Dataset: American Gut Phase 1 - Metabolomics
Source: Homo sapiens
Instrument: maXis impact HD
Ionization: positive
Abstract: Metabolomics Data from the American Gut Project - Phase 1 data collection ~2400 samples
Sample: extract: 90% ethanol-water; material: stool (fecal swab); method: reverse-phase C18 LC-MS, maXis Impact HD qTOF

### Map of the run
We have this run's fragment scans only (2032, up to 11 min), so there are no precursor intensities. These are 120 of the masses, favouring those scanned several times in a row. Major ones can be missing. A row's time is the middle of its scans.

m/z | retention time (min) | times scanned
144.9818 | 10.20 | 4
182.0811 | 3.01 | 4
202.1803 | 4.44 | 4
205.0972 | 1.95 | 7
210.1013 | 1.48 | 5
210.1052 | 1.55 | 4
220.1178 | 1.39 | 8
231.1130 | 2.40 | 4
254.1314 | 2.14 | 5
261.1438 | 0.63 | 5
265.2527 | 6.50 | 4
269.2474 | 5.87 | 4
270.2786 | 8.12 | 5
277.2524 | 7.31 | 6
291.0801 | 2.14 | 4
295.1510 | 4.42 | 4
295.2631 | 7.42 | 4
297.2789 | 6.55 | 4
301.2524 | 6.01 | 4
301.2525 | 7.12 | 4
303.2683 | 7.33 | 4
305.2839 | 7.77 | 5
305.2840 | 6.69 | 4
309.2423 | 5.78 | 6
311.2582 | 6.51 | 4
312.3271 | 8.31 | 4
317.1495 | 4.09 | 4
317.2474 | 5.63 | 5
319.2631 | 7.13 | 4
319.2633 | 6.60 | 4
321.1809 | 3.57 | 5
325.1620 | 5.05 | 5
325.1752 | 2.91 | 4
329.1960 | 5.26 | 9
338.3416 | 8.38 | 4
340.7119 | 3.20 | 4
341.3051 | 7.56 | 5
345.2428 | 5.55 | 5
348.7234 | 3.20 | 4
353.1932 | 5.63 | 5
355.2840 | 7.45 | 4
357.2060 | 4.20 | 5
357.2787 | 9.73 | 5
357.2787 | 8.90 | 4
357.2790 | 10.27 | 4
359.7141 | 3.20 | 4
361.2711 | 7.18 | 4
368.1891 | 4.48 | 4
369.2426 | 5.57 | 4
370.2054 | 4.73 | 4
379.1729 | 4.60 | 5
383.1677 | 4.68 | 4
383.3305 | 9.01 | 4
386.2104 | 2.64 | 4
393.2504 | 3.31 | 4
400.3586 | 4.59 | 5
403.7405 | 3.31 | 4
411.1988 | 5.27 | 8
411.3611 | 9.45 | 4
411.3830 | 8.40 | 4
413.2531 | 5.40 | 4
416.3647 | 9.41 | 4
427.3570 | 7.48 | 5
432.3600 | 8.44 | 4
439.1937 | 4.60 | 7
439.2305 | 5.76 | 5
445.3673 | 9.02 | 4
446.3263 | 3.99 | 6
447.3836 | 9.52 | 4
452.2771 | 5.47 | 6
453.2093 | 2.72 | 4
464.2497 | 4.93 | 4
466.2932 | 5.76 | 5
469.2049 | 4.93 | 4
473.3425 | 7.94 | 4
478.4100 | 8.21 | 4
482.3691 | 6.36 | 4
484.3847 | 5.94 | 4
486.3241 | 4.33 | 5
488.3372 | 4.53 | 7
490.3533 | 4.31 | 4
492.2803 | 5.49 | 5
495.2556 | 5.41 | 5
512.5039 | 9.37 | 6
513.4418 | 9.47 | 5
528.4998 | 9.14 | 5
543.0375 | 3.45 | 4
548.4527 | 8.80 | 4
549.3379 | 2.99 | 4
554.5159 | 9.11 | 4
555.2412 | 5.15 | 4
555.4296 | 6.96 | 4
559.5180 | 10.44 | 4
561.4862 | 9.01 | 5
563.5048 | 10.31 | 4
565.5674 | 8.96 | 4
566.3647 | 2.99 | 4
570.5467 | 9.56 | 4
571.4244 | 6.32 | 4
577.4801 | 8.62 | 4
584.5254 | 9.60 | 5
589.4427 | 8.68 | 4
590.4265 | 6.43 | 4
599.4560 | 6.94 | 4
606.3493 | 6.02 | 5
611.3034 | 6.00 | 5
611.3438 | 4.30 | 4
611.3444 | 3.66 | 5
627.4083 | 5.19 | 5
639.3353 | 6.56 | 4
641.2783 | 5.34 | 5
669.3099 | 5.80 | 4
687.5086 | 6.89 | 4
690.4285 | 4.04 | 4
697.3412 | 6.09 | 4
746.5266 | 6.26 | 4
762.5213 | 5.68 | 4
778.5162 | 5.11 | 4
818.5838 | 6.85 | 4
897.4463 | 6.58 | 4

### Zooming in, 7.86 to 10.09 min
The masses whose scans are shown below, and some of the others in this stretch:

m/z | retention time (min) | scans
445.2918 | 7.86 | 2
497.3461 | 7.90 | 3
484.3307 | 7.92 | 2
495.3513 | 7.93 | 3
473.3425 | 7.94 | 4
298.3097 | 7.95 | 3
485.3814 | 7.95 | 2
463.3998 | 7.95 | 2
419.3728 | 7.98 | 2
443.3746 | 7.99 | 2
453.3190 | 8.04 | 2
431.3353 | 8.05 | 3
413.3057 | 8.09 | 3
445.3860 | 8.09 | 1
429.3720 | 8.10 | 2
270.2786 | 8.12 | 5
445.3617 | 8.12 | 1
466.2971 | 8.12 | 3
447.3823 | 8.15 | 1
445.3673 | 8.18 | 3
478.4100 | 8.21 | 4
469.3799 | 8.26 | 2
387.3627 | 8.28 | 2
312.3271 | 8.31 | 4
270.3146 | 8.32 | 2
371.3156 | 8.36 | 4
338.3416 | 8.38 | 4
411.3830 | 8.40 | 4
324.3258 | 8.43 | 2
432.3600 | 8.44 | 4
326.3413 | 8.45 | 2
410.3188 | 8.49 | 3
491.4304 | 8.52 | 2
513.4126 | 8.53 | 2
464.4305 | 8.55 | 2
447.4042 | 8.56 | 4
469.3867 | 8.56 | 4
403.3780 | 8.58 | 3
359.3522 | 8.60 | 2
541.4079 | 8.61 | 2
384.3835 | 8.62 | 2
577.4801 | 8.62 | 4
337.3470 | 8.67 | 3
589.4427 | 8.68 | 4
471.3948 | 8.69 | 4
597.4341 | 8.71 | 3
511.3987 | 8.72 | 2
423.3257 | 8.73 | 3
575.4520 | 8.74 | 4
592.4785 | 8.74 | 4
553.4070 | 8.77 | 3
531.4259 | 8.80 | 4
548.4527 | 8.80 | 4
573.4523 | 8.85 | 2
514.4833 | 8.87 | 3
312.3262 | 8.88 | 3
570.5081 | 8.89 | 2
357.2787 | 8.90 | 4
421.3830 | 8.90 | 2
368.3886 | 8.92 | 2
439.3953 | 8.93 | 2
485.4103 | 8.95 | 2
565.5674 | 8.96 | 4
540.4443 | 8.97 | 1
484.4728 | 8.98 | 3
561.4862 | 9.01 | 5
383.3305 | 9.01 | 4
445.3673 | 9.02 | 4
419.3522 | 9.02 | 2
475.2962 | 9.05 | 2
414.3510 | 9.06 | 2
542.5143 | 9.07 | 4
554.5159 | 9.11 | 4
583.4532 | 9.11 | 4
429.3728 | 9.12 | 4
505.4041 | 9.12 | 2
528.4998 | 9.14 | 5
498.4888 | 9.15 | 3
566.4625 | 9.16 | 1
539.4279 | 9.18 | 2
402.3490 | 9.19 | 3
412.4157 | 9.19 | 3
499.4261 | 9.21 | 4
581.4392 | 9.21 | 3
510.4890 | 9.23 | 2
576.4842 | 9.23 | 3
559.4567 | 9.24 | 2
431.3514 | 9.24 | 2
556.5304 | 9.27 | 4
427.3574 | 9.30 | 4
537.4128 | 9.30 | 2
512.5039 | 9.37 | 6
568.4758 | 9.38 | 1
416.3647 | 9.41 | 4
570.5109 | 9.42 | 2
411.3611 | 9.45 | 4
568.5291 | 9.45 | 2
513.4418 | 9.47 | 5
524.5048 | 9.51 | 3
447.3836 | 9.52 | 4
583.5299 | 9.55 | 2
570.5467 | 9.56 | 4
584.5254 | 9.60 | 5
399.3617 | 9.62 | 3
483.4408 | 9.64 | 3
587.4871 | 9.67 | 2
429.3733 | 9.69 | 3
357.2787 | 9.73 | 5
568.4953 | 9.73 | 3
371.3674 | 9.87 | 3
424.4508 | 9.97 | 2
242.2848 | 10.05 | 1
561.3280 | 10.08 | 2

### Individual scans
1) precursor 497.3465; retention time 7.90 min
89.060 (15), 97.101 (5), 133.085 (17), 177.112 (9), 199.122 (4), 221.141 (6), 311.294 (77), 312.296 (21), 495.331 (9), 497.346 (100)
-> Tentative composition C26H50NaO7+.
Peaks: 97.101 = C7H13+ | 311.294 = C20H39O2+ | 497.346 = C26H50NaO7+ precursor

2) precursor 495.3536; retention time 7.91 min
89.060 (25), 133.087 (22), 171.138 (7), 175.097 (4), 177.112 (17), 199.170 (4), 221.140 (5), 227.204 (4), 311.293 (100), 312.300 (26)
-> Tentative composition C24H52N2O6P+. This scan alone may not settle the call.
Peaks: 171.138 = C10H19O2+ | 199.170 = C12H23O2+ | 311.293 = C20H39O2+

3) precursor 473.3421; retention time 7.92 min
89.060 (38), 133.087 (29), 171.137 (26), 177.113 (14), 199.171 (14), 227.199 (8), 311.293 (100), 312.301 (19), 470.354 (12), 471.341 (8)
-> Likely Phylloquinone, CC(=CCC1=C(C)C(=O)c2ccccc2C1=O)CCCC(C)CCCC(C)CCCC(C)C or a close isomer (C31H46O2, [M+Na]+). This scan alone may not settle the call.
Peaks: 311.293 = C20H39O2+
Chance of each structure for C31H46O2 [M+Na]+: Phylloquinone, CC(=CCC1=C(C)C(=O)c2ccccc2C1=O)CCCC(C)CCCC(C)CCCC(C)C, p=41% | other, p=59%

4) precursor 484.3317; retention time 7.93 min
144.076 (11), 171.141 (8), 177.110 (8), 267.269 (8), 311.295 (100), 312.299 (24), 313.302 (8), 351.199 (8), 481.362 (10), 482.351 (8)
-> Fragments with one fitting formula: 144.076 C5H10N3O2+.

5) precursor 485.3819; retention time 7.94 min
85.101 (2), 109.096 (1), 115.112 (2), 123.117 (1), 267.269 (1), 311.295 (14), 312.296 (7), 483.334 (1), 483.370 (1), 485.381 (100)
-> Tentative composition C28H53O6+. This scan alone may not settle the call.
Peaks: 85.101 = C6H13+ | 115.112 = C7H15O+ | 123.117 = C9H15+ | 267.269 = C18H35O+ | 311.295 = C20H39O2+ | 485.381 = C28H53O6+ precursor
Chance of each structure for C28H52O6 [M+H]+: C=C(C)C(=O)OCCOCCOCCOC(=O)CCCCCCCCCCCCCCCCC, p=15% | other, p=85%

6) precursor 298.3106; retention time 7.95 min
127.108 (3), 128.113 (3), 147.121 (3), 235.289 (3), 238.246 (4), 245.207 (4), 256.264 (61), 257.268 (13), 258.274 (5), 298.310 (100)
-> Likely formula C19H39NO ([M+H]+, ion C19H40NO+). Class: Fatty Acyls. This scan alone may not settle the call.
Peaks: 256.264 = C16H34NO+ | 298.310 = C19H40NO+ precursor
Chance of each structure for C19H39NO [M+H]+: Hexadecanoic acid propylamide, CCCCCCCCCCCCCCCC(=O)NCCC, p=20% | N,N-dimethylheptadecanamide, CCCCCCCCCCCCCCCCC(=O)N(C)C, p=10% | other, p=70%

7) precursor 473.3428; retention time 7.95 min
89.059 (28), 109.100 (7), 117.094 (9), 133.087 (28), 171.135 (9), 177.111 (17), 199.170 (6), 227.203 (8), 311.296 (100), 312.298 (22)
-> Fragments with one fitting formula: 133.087 C6H13O3+, 89.059 C4H9O2+. Possible markers: 133.087 (polyethylene glycol unit), 89.059 (polyethylene glycol unit).

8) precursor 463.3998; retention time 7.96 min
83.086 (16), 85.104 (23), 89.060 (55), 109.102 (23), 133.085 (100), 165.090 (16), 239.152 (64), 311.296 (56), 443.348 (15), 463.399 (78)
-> Likely formula C26H54O6 ([M+H]+, ion C26H55O6+).

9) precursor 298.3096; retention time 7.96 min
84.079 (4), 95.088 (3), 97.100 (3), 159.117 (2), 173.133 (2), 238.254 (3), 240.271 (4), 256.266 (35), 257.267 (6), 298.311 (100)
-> Ion formula C19H40NO+; adduct and structure open. This scan alone may not settle the call.

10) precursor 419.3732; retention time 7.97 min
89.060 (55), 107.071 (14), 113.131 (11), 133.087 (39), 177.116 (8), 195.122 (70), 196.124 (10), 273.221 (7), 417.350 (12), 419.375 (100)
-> Likely formula C24H50O5 ([M+H]+, ion C24H51O5+). Class: Organooxygen compounds.
Peaks: 195.122 = C8H19O5+ | 419.375 = C24H51O5+ precursor
Chance of each structure for C24H50O5 [M+H]+: 2-[2-[2-(2-hexadecoxyethoxy)ethoxy]ethoxy]ethanol, CCCCCCCCCCCCCCCCOCCOCCOCCOCCO, p=38% | 2-[2-[2-(2-hexadecan-6-yloxyethoxy)ethoxy]ethoxy]ethanol, CCCCCCCCCCC(CCCCC)OCCOCCOCCOCCO, p=3% | 1-[2-[2-[2-(2-octoxyethoxy)ethoxy]ethoxy]ethoxy]octane, CCCCCCCCOCCOCCOCCOCCOCCCCCCCC, p=3% | other, p=56%

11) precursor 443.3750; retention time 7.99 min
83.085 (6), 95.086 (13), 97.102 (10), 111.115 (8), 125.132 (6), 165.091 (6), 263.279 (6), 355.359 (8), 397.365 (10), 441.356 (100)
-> Tentative formulas, best first: C26H51O5+, score 0.44. Fragments with one fitting formula: 125.132 C9H17+, 97.102 C7H13+, 95.086 C7H11+, 83.085 C6H11+.

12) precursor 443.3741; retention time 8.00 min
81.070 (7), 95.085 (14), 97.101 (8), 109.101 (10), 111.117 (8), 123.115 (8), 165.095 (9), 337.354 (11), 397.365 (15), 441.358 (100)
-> Tentative formulas, best first: C26H51O5+, score 0.85; C27H47N4O+, score 0.12. The first would be C26H50O5 as [M+H]+. If C26H51O5+: assigned product ions: 397.365 C25H49O3+, 111.117 C8H15+, 109.101 C8H13+, 97.101 C7H13+, 95.085 C7H11+, 81.070 C6H9+.

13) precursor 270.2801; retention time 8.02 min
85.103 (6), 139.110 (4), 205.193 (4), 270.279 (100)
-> Ion formula C17H36NO+; adduct and structure open. This scan alone may not settle the call.

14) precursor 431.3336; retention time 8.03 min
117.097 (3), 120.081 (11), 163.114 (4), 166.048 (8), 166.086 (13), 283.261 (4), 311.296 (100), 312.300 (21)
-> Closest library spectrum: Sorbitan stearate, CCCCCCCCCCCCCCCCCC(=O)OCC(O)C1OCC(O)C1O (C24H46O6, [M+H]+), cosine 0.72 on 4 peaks; too weak to name it. Fragments with one fitting formula: 120.081 C8H10N+.

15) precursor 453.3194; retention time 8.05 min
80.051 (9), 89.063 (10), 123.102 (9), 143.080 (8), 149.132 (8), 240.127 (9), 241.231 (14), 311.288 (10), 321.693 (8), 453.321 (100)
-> Tentative composition C26H45O6+. This scan alone may not settle the call.

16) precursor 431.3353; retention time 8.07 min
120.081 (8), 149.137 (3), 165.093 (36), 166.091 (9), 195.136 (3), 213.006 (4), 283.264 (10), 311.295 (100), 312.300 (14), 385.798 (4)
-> Tentative composition C24H47O6+. This scan alone may not settle the call.
Peaks: 283.264 = C18H35O2+ | 311.295 = C20H39O2+

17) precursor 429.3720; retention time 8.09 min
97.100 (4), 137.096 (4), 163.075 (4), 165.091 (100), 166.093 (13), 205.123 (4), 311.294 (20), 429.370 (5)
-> Likely formula C29H48O2 ([M+H]+, ion C29H49O2+). Class: Prenol lipids.
Peaks: 97.100 = C7H13+ | 165.091 = C10H13O2+ | 311.294 = C20H39O2+ | 429.370 = C29H49O2+ precursor
Chance of each structure for C29H48O2 [M+H]+: Cc1c(C)c2c(c(C)c1O)CCC(C)(C=CCC(C)CCCC(C)CCCC(C)C)O2, p=19% | Cc1c(C)c2c(c(C)c1O)CCC(C)(CCCC(C)CCCC(C)CCC1CC1C)O2, p=5% | C=C(C)C(CCC(C)CCCC(C)C)CCC1(C)CCc2c(C)c(O)c(C)c(C)c2O1, p=4% | CCCCCCCCCCCCCC=CCC1(C)CCc2c(C)c(O)c(C)c(C)c2O1, p=3% | other, p=69%

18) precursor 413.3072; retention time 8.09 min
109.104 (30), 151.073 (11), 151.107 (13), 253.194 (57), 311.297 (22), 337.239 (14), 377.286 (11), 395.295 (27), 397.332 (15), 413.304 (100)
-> Ion formula C27H41O3+; adduct and structure open. This scan alone may not settle the call.

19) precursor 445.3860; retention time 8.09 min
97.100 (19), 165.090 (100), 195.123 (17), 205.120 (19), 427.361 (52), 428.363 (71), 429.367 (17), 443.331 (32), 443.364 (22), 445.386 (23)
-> Fragments with one fitting formula: 97.100 C7H13+.

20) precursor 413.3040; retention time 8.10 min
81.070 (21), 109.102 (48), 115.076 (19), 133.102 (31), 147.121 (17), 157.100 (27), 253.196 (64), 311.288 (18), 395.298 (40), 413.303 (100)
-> Ion formula C27H41O3+; adduct and structure open.

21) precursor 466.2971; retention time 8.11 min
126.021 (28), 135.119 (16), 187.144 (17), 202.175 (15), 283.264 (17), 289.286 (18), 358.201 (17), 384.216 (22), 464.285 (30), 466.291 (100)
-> Unassigned.

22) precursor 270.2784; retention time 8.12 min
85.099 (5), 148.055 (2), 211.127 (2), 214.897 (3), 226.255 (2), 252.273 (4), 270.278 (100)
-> Tentative composition C17H36NO+.

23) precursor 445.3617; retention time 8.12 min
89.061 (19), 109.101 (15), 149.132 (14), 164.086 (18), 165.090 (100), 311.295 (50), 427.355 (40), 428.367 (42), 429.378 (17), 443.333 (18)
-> Fragments with one fitting formula: 149.132 C11H17+, 109.101 C8H13+.

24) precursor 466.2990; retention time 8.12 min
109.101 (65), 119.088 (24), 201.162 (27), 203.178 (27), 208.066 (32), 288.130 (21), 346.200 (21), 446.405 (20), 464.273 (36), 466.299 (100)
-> Tentative composition C26H44NO4S+. This scan alone may not settle the call.

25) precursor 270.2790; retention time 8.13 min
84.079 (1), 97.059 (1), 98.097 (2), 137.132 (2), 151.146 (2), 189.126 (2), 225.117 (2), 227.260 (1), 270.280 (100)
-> Tentative composition C17H36NO+.

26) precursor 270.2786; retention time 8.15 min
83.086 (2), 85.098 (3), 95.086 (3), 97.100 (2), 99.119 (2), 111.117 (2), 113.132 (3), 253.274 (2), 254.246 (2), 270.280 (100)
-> Tentative composition C17H36NO+.
Peaks: 83.086 = C6H11+ | 95.086 = C7H11+ | 97.100 = C7H13+ | 111.117 = C8H15+ | 113.132 = C8H17+ | 254.246 = C16H32NO+ | 270.280 = C17H36NO+ precursor
Chance of each structure for C17H35NO [M+H]+: 1-deoxymethyl-3-dehydrosphinganine, CCCCCCCCCCCCCCCC(=O)CN, p=16% | other, p=84%

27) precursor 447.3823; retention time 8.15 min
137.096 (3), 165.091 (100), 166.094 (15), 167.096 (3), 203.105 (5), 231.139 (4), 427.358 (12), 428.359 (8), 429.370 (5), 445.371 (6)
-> [M+H]+ of C29H50O3; a weak lead is Cc1c(C)c2c(c(C)c1O)CCC(C)(CCCC(C)CC(O)CC(C)CCCC(C)C)O2 or something close to it. Class: Prenol lipids.
Peaks: 165.091 = C10H13O2+ | 203.105 = C13H15O2+ | 429.370 = C29H49O2+

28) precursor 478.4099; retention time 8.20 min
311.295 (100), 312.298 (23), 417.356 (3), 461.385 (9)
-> Ion formula C26H56NO6+; adduct and structure open. Some main peaks are unassigned, so the spectrum may be mixed.

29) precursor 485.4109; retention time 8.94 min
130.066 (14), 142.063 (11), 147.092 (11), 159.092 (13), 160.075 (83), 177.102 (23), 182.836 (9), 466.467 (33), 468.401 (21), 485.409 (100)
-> Likely N-[2-(5-hydroxy-1H-indol-3-yl)ethyl]henicosanamide, CCCCCCCCCCCCCCCCCCCCC(=O)NCCc1c[nH]c2ccc(O)cc12 or a close isomer (C31H52N2O2, [M+H]+). Class: Indoles and derivatives.
Peaks: 147.092 = C9H11N2+ | 159.092 = C10H11N2+ | 160.075 = C10H10NO+ | 177.102 = C10H13N2O+ | 485.409 = C31H53N2O2+ precursor
Chance of each structure for C31H52N2O2 [M+H]+: N-[2-(5-hydroxy-1H-indol-3-yl)ethyl]henicosanamide, CCCCCCCCCCCCCCCCCCCCC(=O)NCCc1c[nH]c2ccc(O)cc12, p=43% | N-[2-(5-methoxy-1H-indol-3-yl)ethyl]icosanamide, CCCCCCCCCCCCCCCCCCCC(=O)NCCc1c[nH]c2ccc(OC)cc12, p=3% | other, p=54%

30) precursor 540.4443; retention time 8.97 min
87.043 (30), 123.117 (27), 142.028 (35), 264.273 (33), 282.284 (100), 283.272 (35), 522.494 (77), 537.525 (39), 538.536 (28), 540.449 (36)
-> Fragments with one fitting formula: 123.117 C9H15+, 87.043 C4H7O2+.

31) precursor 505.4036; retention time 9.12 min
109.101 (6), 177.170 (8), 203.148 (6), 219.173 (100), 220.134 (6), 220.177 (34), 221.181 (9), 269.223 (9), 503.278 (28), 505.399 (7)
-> Fragments with one fitting formula: 109.101 C8H13+.

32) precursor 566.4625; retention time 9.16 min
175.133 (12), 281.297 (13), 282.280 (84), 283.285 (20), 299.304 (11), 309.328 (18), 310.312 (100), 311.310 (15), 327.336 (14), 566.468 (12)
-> Tentative composition C30H64NO8+. The call may need more than this one scan.
Peaks: 175.133 = C9H19O3+ | 282.280 = C18H36NO+ | 310.312 = C20H40NO+ | 566.468 = C30H64NO8+ precursor

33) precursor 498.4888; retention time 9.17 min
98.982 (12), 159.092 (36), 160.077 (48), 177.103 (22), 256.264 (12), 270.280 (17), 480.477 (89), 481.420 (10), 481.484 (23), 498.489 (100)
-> Likely formula C31H63NO3 ([M+H]+, ion C31H64NO3+). Class: Sphingolipids.
Peaks: 256.264 = C16H34NO+ | 270.280 = C17H36NO+ | 480.477 = C31H62NO2+ | 498.489 = C31H64NO3+ precursor

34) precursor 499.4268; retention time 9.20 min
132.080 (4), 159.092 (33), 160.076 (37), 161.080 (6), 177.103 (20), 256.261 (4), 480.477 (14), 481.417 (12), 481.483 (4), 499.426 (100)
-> [M+H]+ of C32H54N2O2. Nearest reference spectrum N-behenoyl-5-hydroxytryptamide, CCCCCCCCCCCCCCCCCCCCCC(=O)NCCc1c[nH]c2ccc(O)cc12; the fit is partial, so an isomer is as likely. Branching and double-bond position are not determined by this spectrum. Belongs to Organoheterocyclic compounds / Indoles and derivatives.
Peaks: 159.092 = C10H11N2+ | 160.076 = C10H10NO+ | 177.103 = C10H13N2O+ | 481.417 = C32H53N2O+

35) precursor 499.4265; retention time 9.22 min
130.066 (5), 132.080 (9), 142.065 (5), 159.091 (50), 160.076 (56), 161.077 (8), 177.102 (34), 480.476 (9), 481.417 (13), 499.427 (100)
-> Level 3: C32H54N2O2 | [M+H]+ | N-behenoyl-5-hydroxytryptamide or isomer | CCCCCCCCCCCCCCCCCCCCCC(=O)NCCc1c[nH]c2ccc(O)cc12 Chain isomers are possible. Belongs to Indoles and derivatives.
Peaks: 132.080 = C9H10N+ | 142.065 = C10H8N+ | 159.091 = C10H11N2+ | 160.076 = C10H10NO+ | 177.102 = C10H13N2O+ | 481.417 = C32H53N2O+ | 499.427 = C32H55N2O2+ precursor

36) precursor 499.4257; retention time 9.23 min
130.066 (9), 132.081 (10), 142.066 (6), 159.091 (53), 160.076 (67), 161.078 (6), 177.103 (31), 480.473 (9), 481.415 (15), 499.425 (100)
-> C32H54N2O2, [M+H]+: N-behenoyl-5-hydroxytryptamide or an isomer (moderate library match). CCCCCCCCCCCCCCCCCCCCCC(=O)NCCc1c[nH]c2ccc(O)cc12 Branching and double-bond position are not determined by this spectrum. Class: Indoles and derivatives.
Peaks: 130.066 = C9H8N+ | 132.081 = C9H10N+ | 159.091 = C10H11N2+ | 160.076 = C10H10NO+ | 177.103 = C10H13N2O+ | 481.415 = C32H53N2O+ | 499.425 = C32H55N2O2+ precursor

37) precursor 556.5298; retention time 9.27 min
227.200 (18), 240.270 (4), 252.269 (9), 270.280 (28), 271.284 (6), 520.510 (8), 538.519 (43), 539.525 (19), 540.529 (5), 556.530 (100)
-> Likely formula C34H69NO4 ([M+H]+, ion C34H70NO4+). Class: Sphingolipids.
Peaks: 227.200 = C14H27O2+ | 240.270 = C16H34N+ | 252.269 = C17H34N+ | 270.280 = C17H36NO+ | 520.510 = C34H66NO2+ | 538.519 = C34H68NO3+ | 556.530 = C34H70NO4+ precursor

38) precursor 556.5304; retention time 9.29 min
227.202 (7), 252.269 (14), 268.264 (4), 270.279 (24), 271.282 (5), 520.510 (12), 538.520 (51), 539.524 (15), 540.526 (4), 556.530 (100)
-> Likely formula C34H69NO4 ([M+H]+, ion C34H70NO4+). Class: Sphingolipids.
Peaks: 227.202 = C14H27O2+ | 252.269 = C17H34N+ | 268.264 = C17H34NO+ | 270.279 = C17H36NO+ | 520.510 = C34H66NO2+ | 538.520 = C34H68NO3+ | 556.530 = C34H70NO4+ precursor

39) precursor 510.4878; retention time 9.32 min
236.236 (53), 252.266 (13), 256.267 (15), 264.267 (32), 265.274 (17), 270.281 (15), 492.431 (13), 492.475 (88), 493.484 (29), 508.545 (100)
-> ceramide; Cer 32:1;O2; C32H63NO3; [M+H]+. Only the total of carbons and double bonds is known.
Peaks: 236.236 = C16H30N+ | 264.267 = C18H34N+ | 270.281 = C17H36NO+ | 492.475 = C32H62NO2+

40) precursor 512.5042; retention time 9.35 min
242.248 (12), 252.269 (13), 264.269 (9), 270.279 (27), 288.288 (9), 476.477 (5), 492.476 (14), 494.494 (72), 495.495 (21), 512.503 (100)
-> Likely formula C32H65NO3 ([M+H]+, ion C32H66NO3+). Class: Sphingolipids.
Peaks: 242.248 = C15H32NO+ | 252.269 = C17H34N+ | 264.269 = C18H34N+ | 270.279 = C17H36NO+ | 288.288 = C17H38NO2+ | 494.494 = C32H64NO2+ | 512.503 = C32H66NO3+ precursor

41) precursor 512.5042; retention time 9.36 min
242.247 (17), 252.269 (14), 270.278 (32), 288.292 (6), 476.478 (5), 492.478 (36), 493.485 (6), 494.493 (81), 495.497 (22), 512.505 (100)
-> Likely formula C32H65NO3 ([M+H]+, ion C32H66NO3+). Class: Sphingolipids.
Peaks: 242.247 = C15H32NO+ | 252.269 = C17H34N+ | 270.278 = C17H36NO+ | 494.493 = C32H64NO2+ | 512.505 = C32H66NO3+ precursor

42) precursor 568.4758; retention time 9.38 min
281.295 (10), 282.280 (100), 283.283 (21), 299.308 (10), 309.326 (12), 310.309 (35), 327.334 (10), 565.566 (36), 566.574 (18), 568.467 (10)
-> No annotation.

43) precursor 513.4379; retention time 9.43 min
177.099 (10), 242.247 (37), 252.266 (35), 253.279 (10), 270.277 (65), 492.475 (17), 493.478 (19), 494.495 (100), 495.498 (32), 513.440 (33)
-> Tentative composition C33H57N2O2+. This scan alone may not settle the call.

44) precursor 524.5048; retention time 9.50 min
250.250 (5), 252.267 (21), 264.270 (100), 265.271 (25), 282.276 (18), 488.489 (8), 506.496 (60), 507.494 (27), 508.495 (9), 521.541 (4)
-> Level 3: Cer 18:1;O2/15:0 | C33H65NO3 | [M+H]+. Double-bond positions are not determined.
Peaks: 252.267 = C17H34N+ | 264.270 = C18H34N+ | 506.496 = C33H64NO2+

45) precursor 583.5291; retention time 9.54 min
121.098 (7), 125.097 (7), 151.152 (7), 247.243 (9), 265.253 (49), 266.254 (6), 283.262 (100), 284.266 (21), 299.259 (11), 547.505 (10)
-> Ion formula C36H71O5+; adduct and structure open. Class: Fatty Acyls.
Peaks: 125.097 = C8H13O+ | 247.243 = C18H31+ | 265.253 = C18H33O+ | 283.262 = C18H35O2+ | 299.259 = C18H35O3+ | 547.505 = C36H67O3+

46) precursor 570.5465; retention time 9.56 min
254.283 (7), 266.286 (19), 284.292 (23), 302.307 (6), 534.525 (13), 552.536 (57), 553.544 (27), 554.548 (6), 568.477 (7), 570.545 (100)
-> Lipid Cer 35:0;O3 (C35H71NO4, [M+H]+); chains and positions are not fixed.
Peaks: 254.283 = C17H36N+ | 302.307 = C18H40NO2+ | 534.525 = C35H68NO2+ | 552.536 = C35H70NO3+ | 570.545 = C35H72NO4+ precursor

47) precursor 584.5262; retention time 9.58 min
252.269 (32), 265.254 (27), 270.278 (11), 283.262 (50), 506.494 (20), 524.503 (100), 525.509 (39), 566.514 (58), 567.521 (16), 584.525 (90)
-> Likely formula C35H69NO5 ([M+H]+, ion C35H70NO5+).
Peaks: 252.269 = C17H34N+ | 265.254 = C18H33O+ | 270.278 = C17H36NO+ | 283.262 = C18H35O2+ | 506.494 = C33H64NO2+ | 524.503 = C33H66NO3+ | 566.514 = C35H68NO4+ | 584.525 = C35H70NO5+ precursor

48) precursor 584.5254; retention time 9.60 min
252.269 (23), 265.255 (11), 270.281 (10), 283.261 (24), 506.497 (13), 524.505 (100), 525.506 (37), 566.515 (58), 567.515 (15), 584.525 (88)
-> Likely formula C35H69NO5 ([M+H]+, ion C35H70NO5+).
Peaks: 252.269 = C17H34N+ | 270.281 = C17H36NO+ | 283.261 = C18H35O2+ | 524.505 = C33H66NO3+ | 566.515 = C35H68NO4+ | 584.525 = C35H70NO5+ precursor

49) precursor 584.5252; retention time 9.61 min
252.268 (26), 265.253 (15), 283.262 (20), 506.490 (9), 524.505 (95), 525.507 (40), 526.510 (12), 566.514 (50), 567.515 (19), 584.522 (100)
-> Likely formula C35H69NO5 ([M+H]+, ion C35H70NO5+).
Peaks: 252.268 = C17H34N+ | 265.253 = C18H33O+ | 283.262 = C18H35O2+ | 506.490 = C33H64NO2+ | 524.505 = C33H66NO3+ | 566.514 = C35H68NO4+ | 584.522 = C35H70NO5+ precursor

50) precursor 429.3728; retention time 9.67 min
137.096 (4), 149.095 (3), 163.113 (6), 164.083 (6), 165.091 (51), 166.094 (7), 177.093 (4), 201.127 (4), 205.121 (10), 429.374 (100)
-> Ion formula C29H49O2+; adduct and structure open.
Peaks: 137.096 = C9H13O+ | 149.095 = C10H13O+ | 163.113 = C11H15O+ | 164.083 = C10H12O2+• | 165.091 = C10H13O2+ | 201.127 = C14H17O+ | 205.121 = C13H17O2+ | 429.374 = C29H49O2+ precursor

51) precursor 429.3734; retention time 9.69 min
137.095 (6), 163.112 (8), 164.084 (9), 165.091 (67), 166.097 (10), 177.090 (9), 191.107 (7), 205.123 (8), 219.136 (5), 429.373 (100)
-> Ion formula C29H49O2+; adduct and structure open. Class: Prenol lipids.
Peaks: 163.112 = C11H15O+ | 164.084 = C10H12O2+• | 165.091 = C10H13O2+ | 177.090 = C11H13O2+ | 191.107 = C12H15O2+ | 205.123 = C13H17O2+ | 429.373 = C29H49O2+ precursor
Chance of each structure for C29H48O2 [M+H]+: Cc1c(C)c2c(c(C)c1O)CCC(C)(C=CCC(C)CCCC(C)CCCC(C)C)O2, p=26% | other, p=74%

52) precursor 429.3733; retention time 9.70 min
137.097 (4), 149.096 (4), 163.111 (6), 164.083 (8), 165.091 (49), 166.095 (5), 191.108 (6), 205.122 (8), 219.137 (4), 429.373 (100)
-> Ion formula C29H49O2+; adduct and structure open. Class: Prenol lipids.
Peaks: 137.097 = C9H13O+ | 149.096 = C10H13O+ | 163.111 = C11H15O+ | 164.083 = C10H12O2+• | 165.091 = C10H13O2+ | 191.108 = C12H15O2+ | 205.122 = C13H17O2+ | 219.137 = C14H19O2+ | 429.373 = C29H49O2+ precursor

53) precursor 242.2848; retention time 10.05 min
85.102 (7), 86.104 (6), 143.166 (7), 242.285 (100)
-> Ion formula C16H36N+; adduct and structure open. Class: Organonitrogen compounds.
Peaks: 85.102 = C6H13+ | 242.285 = C16H36N+ precursor

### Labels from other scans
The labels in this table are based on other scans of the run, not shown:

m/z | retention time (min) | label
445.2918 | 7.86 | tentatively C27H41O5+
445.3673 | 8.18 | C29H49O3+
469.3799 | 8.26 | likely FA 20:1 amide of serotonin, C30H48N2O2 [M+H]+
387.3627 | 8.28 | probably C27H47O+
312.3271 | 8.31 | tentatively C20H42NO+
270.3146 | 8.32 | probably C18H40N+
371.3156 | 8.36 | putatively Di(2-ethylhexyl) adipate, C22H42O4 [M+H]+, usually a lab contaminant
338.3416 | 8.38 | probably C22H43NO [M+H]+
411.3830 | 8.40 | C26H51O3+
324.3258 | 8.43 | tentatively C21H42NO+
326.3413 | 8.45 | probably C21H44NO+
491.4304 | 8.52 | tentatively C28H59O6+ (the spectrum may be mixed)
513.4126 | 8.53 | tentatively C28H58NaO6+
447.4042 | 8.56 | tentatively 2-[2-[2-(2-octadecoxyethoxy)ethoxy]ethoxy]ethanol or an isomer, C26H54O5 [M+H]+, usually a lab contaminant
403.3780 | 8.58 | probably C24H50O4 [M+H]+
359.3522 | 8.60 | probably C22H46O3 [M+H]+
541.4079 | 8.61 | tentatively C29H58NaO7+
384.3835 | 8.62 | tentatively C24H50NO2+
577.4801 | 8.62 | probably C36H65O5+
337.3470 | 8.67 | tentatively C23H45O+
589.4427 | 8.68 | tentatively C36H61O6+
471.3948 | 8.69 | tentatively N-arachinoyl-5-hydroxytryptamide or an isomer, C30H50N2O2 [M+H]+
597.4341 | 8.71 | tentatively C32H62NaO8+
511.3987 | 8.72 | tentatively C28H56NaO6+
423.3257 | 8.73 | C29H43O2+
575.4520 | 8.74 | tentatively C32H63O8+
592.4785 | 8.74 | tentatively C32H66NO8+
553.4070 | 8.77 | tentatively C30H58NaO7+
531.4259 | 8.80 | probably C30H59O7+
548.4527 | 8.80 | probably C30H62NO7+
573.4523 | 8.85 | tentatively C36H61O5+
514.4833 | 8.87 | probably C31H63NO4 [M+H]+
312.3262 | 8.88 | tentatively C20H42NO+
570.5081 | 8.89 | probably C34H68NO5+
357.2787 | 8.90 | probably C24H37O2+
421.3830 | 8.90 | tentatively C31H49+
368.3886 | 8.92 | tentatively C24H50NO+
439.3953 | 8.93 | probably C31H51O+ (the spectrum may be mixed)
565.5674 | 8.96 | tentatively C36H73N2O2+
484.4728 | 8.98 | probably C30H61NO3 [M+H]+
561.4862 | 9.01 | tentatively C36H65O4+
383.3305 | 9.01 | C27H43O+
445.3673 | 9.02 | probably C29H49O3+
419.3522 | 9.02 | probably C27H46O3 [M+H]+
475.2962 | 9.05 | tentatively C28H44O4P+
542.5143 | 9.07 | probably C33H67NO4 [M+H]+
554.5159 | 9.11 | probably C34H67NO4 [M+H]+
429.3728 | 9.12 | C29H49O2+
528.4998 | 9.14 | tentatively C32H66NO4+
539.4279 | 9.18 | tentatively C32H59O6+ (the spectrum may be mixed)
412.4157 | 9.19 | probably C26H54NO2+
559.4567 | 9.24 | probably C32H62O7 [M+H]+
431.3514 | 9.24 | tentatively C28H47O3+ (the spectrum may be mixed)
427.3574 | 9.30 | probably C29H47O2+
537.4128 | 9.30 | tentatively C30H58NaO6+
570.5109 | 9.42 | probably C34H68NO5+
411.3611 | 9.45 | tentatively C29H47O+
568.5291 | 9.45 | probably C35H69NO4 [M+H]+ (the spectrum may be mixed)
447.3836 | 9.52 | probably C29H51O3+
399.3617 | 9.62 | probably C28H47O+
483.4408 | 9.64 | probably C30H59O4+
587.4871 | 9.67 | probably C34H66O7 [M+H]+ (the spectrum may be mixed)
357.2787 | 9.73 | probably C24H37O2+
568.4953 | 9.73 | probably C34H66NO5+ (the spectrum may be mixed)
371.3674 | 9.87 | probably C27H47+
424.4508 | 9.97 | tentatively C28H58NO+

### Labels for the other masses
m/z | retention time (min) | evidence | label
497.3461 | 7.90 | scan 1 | tentatively C26H50NaO7+
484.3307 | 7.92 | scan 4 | no label
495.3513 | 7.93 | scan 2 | tentatively C24H52N2O6P+
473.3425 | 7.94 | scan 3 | likely Phylloquinone or an isomer, C31H46O2 [M+Na]+
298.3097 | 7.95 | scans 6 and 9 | probably C19H39NO [M+H]+
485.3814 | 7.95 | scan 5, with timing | tentatively C28H53O6+, though it may just be [M+Na]+ of the molecule that gives 463.3998 (C26H54O6)
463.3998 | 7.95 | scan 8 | probably C26H54O6 [M+H]+
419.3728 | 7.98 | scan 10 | probably C24H50O5 [M+H]+
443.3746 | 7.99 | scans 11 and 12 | no label
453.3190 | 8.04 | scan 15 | tentatively C26H45O6+
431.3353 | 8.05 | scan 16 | tentatively C24H47O6+
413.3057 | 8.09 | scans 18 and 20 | probably C27H41O3+
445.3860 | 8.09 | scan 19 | no label
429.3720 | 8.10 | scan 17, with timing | probably [M+H-H2O]+ of the molecule that gives 447.3823 (C29H50O3)
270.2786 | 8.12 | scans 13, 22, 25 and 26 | probably C17H36NO+
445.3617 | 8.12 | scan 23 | no label
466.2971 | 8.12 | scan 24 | tentatively C26H44NO4S+
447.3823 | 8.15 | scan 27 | tentatively Cc1c(C)c2c(c(C)c1O)CCC(C)(CCCC(C)CC(O)CC(C)CCCC(C)C)O2 or an isomer, C29H50O3 [M+H]+
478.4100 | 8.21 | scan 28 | probably C26H56NO6+ (the spectrum may be mixed)
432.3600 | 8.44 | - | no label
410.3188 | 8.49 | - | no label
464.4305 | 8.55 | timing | probably [M+NH4]+ of the molecule that gives 447.4042 (C26H54O5), usually a lab contaminant
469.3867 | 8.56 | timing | probably [M+Na]+ of the molecule that gives 447.4042 (C26H54O5), usually a lab contaminant
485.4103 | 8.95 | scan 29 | likely N-[2-(5-hydroxy-1H-indol-3-yl)ethyl]henicosanamide or an isomer, C31H52N2O2 [M+H]+
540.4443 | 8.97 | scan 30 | no label
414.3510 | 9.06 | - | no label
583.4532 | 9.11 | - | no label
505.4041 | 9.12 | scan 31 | no label
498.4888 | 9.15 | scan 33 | probably C31H63NO3 [M+H]+
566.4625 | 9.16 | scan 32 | tentatively C30H64NO8+
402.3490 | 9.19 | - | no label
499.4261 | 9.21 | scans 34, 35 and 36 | tentatively N-behenoyl-5-hydroxytryptamide or an isomer, C32H54N2O2 [M+H]+
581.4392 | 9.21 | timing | probably [M+Na]+ of the molecule that gives 559.4567 (C32H62O7)
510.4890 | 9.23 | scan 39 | Cer 32:1;O2, C32H63NO3 [M+H]+
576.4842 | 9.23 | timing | probably [M+NH4]+ of the molecule that gives 559.4567 (C32H62O7)
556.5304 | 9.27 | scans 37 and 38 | probably C34H69NO4 [M+H]+
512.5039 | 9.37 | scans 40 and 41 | probably C32H65NO3 [M+H]+
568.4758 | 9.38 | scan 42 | no label
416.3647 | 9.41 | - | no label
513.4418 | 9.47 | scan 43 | tentatively C33H57N2O2+
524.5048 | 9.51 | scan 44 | Cer 18:1;O2/15:0, C33H65NO3 [M+H]+
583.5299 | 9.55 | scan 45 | C36H71O5+
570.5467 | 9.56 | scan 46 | Cer 35:0;O3, C35H71NO4 [M+H]+
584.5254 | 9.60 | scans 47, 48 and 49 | probably C35H69NO5 [M+H]+
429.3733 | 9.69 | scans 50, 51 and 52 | C29H49O2+
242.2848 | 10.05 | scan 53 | C16H36N+
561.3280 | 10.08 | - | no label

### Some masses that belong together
- At 8.15 min, 2 masses probably come from one molecule, tentatively Cc1c(C)c2c(c(C)c1O)CCC(C)(CCCC(C)CC(O)CC(C)CCCC(C)C)O2 or an isomer (C29H50O3): 447.3823 [M+H]+ and 429.3720 [M+H-H2O]+.
- At 8.56 min, 3 masses probably come from one molecule, tentatively 2-[2-[2-(2-octadecoxyethoxy)ethoxy]ethoxy]ethanol or an isomer (C26H54O5), usually a lab contaminant: 447.4042 [M+H]+, 469.3867 [M+Na]+ and 464.4305 [M+NH4]+.
- At 9.24 min, 3 masses probably come from one molecule, C32H62O7: 559.4567 [M+H]+, 581.4392 [M+Na]+ and 576.4842 [M+NH4]+.